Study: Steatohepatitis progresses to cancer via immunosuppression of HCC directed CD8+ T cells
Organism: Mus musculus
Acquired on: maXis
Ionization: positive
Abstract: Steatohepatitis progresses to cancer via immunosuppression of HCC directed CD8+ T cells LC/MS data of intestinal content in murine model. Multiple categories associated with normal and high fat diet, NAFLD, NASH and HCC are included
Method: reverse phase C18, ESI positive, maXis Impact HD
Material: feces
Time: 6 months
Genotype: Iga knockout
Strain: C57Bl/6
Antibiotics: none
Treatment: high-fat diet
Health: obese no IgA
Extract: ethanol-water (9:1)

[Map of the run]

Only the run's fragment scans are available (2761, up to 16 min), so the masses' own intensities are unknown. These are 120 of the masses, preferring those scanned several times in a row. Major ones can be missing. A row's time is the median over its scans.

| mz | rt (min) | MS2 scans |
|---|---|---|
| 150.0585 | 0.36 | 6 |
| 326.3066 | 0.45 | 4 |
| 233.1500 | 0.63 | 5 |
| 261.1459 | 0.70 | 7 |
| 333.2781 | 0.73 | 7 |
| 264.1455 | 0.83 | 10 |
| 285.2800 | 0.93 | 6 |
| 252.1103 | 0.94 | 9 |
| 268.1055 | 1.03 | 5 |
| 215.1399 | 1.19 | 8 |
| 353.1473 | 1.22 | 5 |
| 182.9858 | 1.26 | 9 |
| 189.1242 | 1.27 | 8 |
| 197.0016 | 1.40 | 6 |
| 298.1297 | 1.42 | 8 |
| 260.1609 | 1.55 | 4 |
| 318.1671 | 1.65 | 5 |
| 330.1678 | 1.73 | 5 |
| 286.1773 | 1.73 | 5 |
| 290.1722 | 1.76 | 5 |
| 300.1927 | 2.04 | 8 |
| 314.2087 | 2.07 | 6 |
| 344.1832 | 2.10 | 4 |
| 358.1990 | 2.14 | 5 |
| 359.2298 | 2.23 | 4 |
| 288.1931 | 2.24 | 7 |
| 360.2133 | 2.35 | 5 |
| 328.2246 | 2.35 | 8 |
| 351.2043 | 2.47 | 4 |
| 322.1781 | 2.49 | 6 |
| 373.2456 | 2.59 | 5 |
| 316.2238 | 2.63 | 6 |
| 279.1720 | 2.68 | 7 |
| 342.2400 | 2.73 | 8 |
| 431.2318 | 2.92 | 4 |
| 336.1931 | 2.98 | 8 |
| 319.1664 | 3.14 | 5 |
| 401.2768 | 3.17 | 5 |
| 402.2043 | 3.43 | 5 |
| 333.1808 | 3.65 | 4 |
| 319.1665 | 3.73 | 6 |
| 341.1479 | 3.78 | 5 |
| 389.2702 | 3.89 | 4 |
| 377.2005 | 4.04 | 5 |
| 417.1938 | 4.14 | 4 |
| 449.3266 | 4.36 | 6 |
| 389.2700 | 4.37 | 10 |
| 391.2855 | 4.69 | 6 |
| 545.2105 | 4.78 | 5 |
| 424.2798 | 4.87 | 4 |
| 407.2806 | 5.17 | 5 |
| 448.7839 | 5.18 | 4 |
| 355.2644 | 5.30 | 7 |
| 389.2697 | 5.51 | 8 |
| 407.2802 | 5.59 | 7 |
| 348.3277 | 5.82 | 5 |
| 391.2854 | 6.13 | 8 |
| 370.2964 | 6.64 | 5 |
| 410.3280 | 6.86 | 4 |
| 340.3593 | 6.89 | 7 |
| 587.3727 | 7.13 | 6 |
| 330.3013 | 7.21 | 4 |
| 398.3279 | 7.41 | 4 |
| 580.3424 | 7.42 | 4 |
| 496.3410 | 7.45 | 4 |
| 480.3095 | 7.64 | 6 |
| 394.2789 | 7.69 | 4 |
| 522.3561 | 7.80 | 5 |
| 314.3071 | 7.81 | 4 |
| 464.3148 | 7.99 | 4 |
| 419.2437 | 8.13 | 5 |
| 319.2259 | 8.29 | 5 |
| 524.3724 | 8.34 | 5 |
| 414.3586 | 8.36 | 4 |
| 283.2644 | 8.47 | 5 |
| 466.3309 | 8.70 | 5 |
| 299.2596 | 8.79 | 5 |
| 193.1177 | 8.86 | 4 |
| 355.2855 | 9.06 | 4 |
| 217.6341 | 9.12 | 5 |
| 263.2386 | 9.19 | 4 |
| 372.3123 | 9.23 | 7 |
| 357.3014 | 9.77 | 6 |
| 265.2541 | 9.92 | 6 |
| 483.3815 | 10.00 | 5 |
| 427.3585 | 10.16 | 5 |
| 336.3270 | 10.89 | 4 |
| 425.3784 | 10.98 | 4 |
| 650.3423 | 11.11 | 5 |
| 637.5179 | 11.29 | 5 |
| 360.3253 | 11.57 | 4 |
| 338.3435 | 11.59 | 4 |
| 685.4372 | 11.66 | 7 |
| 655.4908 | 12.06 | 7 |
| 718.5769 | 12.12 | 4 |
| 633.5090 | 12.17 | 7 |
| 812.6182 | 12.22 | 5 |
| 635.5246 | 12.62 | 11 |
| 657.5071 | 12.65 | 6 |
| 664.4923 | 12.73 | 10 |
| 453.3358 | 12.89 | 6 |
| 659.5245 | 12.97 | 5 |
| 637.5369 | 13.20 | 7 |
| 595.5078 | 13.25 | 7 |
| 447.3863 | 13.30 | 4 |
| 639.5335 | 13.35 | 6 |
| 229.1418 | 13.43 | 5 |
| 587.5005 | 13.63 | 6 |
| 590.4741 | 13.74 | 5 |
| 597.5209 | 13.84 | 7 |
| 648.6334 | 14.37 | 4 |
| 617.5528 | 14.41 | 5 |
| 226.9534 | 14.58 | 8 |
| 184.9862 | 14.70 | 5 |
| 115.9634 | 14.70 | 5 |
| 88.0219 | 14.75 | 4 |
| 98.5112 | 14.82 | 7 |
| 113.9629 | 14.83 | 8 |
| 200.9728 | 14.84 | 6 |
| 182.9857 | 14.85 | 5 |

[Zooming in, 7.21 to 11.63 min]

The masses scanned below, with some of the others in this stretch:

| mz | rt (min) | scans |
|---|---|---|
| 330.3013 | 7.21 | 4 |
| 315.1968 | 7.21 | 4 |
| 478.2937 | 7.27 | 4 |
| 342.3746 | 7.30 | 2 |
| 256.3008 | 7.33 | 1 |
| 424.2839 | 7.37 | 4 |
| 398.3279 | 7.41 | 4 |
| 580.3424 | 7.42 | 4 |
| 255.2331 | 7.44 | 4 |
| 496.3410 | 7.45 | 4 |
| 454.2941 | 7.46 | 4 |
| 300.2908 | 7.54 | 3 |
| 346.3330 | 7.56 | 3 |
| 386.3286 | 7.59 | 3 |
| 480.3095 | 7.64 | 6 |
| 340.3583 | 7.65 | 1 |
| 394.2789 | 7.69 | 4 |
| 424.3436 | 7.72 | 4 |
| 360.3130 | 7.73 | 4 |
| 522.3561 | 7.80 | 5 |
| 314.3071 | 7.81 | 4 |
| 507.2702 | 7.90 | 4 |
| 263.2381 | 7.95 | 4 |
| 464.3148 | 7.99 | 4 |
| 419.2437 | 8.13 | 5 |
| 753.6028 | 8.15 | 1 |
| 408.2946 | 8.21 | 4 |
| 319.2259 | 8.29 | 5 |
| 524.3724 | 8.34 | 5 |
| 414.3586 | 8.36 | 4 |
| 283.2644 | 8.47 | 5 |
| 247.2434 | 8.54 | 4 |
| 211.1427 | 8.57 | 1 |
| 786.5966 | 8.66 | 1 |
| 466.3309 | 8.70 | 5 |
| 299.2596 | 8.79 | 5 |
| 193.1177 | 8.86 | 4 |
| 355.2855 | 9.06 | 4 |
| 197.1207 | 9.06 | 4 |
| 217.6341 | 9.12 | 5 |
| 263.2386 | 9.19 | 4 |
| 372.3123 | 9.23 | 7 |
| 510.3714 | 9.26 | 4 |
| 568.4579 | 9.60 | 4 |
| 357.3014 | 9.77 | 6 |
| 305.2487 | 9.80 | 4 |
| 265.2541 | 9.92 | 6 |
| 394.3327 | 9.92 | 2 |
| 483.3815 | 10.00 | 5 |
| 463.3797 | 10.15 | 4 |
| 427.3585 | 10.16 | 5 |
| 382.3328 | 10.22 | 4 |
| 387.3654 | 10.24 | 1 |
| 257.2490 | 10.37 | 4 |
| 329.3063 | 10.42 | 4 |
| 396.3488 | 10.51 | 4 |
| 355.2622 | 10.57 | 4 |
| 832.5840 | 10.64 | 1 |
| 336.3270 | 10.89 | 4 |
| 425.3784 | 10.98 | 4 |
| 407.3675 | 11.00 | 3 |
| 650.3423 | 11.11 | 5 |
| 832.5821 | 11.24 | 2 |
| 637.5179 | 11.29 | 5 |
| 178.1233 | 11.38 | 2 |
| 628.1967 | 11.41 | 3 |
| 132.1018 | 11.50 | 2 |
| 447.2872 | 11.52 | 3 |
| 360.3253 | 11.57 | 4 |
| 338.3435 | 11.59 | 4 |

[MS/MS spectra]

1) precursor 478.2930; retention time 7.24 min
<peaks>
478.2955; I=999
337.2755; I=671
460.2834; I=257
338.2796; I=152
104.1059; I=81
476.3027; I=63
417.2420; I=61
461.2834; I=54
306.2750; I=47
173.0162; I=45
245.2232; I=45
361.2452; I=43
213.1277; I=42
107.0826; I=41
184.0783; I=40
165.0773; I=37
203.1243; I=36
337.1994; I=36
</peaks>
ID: Composition C23H45NO7P+; not identified further. Likely class: Glycerophospholipids.
Peak formulas, by exact mass:
  104.1059 = C5H14NO+
  213.1277 = C15H17O+
  337.2755 = C21H37O3+
  417.2420 = C21H38O6P+ (C2H7NO lost)
  460.2834 = C23H43NO6P+ (H2O lost)
  478.2955 = C23H45NO7P+ precursor

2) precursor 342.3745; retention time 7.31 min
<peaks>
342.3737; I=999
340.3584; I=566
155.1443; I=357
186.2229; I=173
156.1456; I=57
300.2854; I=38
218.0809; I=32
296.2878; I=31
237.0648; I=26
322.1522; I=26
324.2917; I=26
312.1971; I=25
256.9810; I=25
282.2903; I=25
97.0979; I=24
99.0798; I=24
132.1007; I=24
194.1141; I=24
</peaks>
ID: Tentative composition C22H48NO+. A better scan would help confirm this.

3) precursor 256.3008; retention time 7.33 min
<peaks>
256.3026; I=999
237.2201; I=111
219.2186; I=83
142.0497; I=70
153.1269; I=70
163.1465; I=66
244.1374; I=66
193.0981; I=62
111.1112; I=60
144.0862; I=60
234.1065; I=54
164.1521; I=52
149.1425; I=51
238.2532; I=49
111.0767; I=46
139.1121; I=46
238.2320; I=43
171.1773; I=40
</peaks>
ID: No formula scored well. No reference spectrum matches.

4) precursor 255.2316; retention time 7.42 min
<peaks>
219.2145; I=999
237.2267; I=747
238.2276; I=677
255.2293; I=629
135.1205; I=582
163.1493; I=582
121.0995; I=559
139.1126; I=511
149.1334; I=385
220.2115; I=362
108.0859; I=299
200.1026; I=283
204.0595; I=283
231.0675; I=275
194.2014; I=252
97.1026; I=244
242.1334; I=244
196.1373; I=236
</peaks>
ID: Fragments with one fitting formula: 139.1126 C9H15O+. No formula scored well. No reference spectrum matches.

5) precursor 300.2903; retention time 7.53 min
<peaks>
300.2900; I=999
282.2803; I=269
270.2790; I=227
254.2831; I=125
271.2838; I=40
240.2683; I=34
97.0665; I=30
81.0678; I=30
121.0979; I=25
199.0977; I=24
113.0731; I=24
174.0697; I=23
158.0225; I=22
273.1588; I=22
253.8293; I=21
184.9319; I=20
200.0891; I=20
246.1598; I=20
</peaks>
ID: Composition C18H38NO2+; not identified further.
Peak formulas, by exact mass:
  240.2683 = C16H34N+ (C2H4O2 lost)
  254.2831 = C17H36N+ (CH2O2 lost)
  270.2790 = C17H36NO+ (CH2O lost)
  282.2803 = C18H36NO+ (H2O lost)
  300.2900 = C18H38NO2+ precursor

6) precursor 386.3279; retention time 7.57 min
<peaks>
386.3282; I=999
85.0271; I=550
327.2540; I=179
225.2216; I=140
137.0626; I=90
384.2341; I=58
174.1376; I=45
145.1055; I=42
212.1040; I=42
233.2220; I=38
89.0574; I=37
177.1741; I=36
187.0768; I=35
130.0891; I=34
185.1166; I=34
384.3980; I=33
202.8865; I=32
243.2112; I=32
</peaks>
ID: acylcarnitine; CAR 15:0; C22H43NO4; [M+H]+. The spectrum gives chain length, not branching or attachment site.
Peak formulas, by exact mass:
  185.1166 = C10H17O3+
  225.2216 = C15H29O+
  327.2540 = C19H35O4+ (C3H9N lost)
  386.3282 = C22H44NO4+ precursor

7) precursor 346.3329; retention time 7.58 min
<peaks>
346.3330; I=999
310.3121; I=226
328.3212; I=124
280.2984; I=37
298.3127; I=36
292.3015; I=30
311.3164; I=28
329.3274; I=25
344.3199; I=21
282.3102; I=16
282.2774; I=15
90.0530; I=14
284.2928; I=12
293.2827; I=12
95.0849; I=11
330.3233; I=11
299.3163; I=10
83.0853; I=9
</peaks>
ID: Likely formula C20H43NO3 ([M+H]+, ion C20H44NO3+).
Peak formulas, by exact mass:
  83.0853 = C6H11+
  95.0849 = C7H11+
  280.2984 = C19H38N+
  282.2774 = C18H36NO+
  292.3015 = C20H38N+ (3 H2O lost)
  293.2827 = C20H37O+ (2 H2O + NH3 lost)
  310.3121 = C20H40NO+ (2 H2O lost)
  328.3212 = C20H42NO2+ (H2O lost)
  346.3330 = C20H44NO3+ precursor

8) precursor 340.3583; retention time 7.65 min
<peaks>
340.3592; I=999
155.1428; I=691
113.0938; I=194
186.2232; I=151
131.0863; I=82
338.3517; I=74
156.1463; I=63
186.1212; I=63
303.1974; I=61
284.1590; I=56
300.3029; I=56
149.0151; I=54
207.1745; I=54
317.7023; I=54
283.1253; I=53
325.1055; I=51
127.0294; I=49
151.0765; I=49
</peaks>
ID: Tentative composition C22H46NO+.
Peak formulas, by exact mass:
  155.1428 = C10H19O+
  340.3592 = C22H46NO+ precursor

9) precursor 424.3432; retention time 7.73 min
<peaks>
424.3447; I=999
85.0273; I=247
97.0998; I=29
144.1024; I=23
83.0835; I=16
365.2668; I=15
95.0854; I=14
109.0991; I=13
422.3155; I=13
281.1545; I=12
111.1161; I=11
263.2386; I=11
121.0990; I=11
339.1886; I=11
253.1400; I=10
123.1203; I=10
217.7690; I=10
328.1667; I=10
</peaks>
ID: [M+H]+ of CAR 18:2, C25H45NO4 (rule-based lipid annotation). Double-bond position and branching are not determined.
Peak formulas, by exact mass:
  95.0854 = C7H11+
  111.1161 = C8H15+
  144.1024 = C7H14NO2+
  263.2386 = C18H31O+
  365.2668 = C22H37O4+ (C3H9N lost)
  424.3447 = C25H46NO4+ precursor

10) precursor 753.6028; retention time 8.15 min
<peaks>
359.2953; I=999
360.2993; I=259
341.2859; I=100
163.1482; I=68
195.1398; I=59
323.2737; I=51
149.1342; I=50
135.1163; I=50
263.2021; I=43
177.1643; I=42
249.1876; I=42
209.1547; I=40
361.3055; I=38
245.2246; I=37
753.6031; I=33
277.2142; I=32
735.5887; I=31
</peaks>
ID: Composition C48H81O6+; not identified further.
Peak formulas, by exact mass:
  135.1163 = C10H15+
  163.1482 = C12H19+
  177.1643 = C13H21+
  209.1547 = C13H21O2+
  263.2021 = C17H27O2+
  323.2737 = C24H35+
  341.2859 = C24H37O+
  359.2953 = C24H39O2+
  753.6031 = C48H81O6+ precursor

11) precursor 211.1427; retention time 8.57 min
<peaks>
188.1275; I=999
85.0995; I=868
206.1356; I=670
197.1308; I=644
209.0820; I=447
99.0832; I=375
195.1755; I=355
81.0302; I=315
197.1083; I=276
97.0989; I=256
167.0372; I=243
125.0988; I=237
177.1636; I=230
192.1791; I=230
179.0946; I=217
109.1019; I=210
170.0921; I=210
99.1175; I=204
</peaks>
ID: Fragments with one fitting formula: 99.1175 C7H15+. No formula scored well. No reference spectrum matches.

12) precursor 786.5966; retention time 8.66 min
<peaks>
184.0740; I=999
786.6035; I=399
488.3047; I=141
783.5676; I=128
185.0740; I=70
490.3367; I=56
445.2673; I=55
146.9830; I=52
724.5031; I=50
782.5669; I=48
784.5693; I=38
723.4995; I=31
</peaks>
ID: Composition C44H85NO8P+; not identified further. A better scan would help confirm this.
Peak formulas, by exact mass:
  184.0740 = C5H15NO4P+
  786.6035 = C44H85NO8P+ precursor

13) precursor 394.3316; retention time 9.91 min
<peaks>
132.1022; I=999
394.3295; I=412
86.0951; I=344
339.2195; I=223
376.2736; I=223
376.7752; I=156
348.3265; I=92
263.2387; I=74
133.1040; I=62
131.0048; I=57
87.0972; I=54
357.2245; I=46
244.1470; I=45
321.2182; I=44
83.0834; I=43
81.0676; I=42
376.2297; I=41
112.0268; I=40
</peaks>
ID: A weak lead: FA 18:2 amide of leucine, C24H43NO3, [M+H]+. A better scan would help confirm this.
Peak formulas, by exact mass:
  132.1022 = C6H14NO2+
  263.2387 = C18H31O+
  348.3265 = C23H42NO+ (CH2O2 lost)
  394.3295 = C24H44NO3+ precursor

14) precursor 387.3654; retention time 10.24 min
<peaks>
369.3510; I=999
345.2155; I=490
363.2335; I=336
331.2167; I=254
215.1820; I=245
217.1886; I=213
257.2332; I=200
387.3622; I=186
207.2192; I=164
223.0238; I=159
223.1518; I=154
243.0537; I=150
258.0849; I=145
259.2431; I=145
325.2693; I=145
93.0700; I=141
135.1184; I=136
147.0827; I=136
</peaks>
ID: Fragments with one fitting formula: 93.0700 C7H9+. No formula scored well. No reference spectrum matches.

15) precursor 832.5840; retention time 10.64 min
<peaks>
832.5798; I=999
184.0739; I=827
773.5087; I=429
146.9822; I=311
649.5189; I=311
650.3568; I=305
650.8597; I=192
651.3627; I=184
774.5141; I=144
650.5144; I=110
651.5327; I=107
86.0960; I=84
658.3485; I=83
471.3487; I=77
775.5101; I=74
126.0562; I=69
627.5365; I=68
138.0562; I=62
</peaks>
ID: Tentative composition C46H84NNaO8P+.
Peak formulas, by exact mass:
  86.0960 = C5H12N+
  146.9822 = C2H5NaO4P+
  471.3487 = C30H47O4+
  773.5087 = C43H75NaO8P+ (C3H9N lost)
  832.5798 = C46H84NNaO8P+ precursor

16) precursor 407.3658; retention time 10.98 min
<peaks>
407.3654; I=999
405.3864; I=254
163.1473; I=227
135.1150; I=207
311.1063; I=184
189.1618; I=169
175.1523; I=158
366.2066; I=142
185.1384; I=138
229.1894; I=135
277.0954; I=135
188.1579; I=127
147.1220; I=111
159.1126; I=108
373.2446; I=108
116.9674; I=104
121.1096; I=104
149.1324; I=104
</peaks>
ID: Tentative composition C30H47+. A better scan would help confirm this. Some main peaks are unassigned, so the spectrum may be mixed.

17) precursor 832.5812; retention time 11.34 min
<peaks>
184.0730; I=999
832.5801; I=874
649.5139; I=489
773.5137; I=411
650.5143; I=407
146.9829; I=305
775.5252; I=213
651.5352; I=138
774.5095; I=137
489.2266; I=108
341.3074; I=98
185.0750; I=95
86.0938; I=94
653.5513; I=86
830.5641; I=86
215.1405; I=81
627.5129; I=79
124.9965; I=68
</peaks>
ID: Tentative composition C46H84NNaO8P+. Likely class: Glycerophospholipids.
Peak formulas, by exact mass:
  215.1405 = C13H20NaO+
  773.5137 = C43H75NaO8P+ (C3H9N lost)
  774.5095 = C42H74NNaO8P+ (C4H10 lost)
  775.5252 = C43H77NaO8P+ (C3H7N lost)
  832.5801 = C46H84NNaO8P+ precursor

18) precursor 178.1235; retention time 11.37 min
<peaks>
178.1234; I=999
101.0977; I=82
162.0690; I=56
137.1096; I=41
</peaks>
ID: Tentative composition C11H16NO+. A better scan would help confirm this.

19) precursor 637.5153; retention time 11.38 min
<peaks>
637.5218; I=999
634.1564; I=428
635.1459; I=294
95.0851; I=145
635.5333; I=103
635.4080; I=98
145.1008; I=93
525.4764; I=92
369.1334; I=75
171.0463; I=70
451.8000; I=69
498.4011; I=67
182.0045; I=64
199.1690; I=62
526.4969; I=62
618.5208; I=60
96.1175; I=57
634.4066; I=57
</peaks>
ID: Fragments with one fitting formula: 145.1008 C11H13+, 95.0851 C7H11+. No formula scored well. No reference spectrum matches.

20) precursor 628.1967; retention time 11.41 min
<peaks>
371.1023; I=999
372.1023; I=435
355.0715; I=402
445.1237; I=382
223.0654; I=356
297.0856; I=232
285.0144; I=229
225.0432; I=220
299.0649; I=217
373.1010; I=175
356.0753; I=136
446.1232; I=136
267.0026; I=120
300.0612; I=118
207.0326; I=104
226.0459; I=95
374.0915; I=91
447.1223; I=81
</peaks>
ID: Likely siloxane background ion.

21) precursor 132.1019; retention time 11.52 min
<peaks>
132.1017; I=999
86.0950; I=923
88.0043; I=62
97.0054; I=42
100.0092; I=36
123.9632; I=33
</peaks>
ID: Tentative composition C6H14NO2+. A better scan would help confirm this.

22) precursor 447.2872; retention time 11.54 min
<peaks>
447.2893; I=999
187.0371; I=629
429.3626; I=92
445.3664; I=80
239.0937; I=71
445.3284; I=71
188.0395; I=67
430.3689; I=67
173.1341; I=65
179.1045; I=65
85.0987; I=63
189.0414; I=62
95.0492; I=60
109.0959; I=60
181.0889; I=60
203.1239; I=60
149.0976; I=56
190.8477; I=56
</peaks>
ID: No formula scored well. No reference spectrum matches.

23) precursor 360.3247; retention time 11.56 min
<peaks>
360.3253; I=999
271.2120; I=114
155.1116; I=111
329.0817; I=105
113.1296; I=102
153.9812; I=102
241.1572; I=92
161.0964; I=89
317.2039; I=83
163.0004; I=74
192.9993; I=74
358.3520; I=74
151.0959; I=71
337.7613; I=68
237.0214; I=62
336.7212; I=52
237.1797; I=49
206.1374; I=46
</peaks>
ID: Tentative composition C22H43NNaO+. Another ion of the same compound would help confirm this.

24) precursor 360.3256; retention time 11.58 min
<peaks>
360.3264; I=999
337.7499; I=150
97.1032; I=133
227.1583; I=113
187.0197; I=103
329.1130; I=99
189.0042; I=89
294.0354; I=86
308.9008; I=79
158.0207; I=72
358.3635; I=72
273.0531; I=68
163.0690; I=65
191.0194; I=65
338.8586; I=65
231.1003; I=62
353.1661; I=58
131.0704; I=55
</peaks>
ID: Composition C22H43NNaO+; not identified further. Another ion of the same compound would help confirm this.

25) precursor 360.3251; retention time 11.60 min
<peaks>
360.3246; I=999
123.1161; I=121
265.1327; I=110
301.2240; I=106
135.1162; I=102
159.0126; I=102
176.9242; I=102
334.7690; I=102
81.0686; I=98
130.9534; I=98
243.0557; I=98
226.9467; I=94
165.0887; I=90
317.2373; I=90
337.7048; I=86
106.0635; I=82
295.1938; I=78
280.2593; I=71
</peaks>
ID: Composition C22H43NNaO+; not identified further. Another ion of the same compound would help confirm this.

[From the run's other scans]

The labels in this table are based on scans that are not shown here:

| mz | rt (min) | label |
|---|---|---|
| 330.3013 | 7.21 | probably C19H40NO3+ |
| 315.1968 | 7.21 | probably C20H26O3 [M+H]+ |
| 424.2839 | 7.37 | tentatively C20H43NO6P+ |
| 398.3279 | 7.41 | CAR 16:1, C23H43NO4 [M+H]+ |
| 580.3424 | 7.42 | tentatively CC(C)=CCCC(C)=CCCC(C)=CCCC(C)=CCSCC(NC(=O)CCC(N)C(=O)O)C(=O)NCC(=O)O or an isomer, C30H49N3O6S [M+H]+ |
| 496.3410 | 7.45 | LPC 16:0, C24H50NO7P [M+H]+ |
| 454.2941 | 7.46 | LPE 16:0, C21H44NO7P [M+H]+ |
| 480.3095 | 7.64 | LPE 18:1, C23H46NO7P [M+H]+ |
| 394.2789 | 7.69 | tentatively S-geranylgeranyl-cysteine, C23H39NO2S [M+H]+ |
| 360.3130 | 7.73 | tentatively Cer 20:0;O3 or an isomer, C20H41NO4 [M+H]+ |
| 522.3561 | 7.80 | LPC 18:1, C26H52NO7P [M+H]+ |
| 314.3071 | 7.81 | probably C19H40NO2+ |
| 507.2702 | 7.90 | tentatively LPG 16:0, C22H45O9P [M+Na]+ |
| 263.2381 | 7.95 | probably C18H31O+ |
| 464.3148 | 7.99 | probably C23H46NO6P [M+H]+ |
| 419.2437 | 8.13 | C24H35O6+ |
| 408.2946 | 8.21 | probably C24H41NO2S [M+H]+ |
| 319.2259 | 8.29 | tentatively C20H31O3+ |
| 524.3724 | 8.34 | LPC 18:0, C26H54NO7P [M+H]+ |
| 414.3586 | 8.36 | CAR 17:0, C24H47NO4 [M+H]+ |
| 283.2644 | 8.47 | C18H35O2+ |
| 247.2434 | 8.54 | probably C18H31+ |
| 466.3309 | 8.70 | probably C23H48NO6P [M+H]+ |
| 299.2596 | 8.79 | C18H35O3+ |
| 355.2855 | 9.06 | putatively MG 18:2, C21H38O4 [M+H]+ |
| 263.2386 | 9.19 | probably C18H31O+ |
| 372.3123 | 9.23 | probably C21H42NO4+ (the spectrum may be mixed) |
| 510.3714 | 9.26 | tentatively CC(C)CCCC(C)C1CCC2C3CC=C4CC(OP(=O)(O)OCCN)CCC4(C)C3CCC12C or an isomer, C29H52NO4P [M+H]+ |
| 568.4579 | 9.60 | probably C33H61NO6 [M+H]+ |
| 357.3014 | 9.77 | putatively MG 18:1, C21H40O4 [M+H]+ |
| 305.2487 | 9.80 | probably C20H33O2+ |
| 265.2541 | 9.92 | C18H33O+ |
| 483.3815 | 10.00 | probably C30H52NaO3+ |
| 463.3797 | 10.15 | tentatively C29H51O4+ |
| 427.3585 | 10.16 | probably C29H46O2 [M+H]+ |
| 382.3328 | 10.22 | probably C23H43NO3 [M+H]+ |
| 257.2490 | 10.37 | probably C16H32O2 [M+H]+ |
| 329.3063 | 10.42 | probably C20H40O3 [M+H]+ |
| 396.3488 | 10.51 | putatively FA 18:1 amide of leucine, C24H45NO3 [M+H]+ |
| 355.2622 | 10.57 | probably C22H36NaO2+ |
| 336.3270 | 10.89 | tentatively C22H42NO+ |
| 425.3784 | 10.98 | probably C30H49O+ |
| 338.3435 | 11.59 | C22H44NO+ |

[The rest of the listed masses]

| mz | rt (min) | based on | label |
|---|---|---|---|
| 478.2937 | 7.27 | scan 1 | C23H45NO7P+ |
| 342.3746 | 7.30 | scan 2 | tentatively C22H48NO+ |
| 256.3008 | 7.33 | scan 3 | not assigned |
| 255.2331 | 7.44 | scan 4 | not assigned |
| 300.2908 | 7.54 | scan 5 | C18H38NO2+ |
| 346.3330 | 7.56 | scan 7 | probably C20H43NO3 [M+H]+ |
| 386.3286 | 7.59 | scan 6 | CAR 15:0, C22H43NO4 [M+H]+ |
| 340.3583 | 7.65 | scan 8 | tentatively C22H46NO+ |
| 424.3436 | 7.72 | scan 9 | CAR 18:2, C25H45NO4 [M+H]+ |
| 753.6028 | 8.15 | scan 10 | C48H81O6+ |
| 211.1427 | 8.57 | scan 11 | not assigned |
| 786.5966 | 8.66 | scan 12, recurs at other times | probably C44H85NO8P+ (perhaps background, or a peak's tail) |
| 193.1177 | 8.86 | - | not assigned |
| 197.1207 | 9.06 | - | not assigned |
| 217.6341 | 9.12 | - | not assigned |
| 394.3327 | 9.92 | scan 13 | tentatively FA 18:2 amide of leucine, C24H43NO3 [M+H]+ |
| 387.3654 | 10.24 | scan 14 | not assigned |
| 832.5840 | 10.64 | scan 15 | tentatively C46H84NNaO8P+ |
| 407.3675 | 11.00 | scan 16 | tentatively C30H47+ (the spectrum may be mixed) |
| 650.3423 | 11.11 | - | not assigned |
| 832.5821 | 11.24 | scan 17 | tentatively C46H84NNaO8P+ |
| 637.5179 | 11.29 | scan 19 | not assigned |
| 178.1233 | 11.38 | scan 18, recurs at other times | tentatively C11H16NO+ (perhaps background, or a peak's tail) |
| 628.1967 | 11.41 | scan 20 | probably a siloxane background ion |
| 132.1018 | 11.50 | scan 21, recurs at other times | tentatively C6H14NO2+ (perhaps background, or a peak's tail) |
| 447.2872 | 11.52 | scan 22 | not assigned |
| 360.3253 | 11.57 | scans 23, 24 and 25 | tentatively C22H43NNaO+ |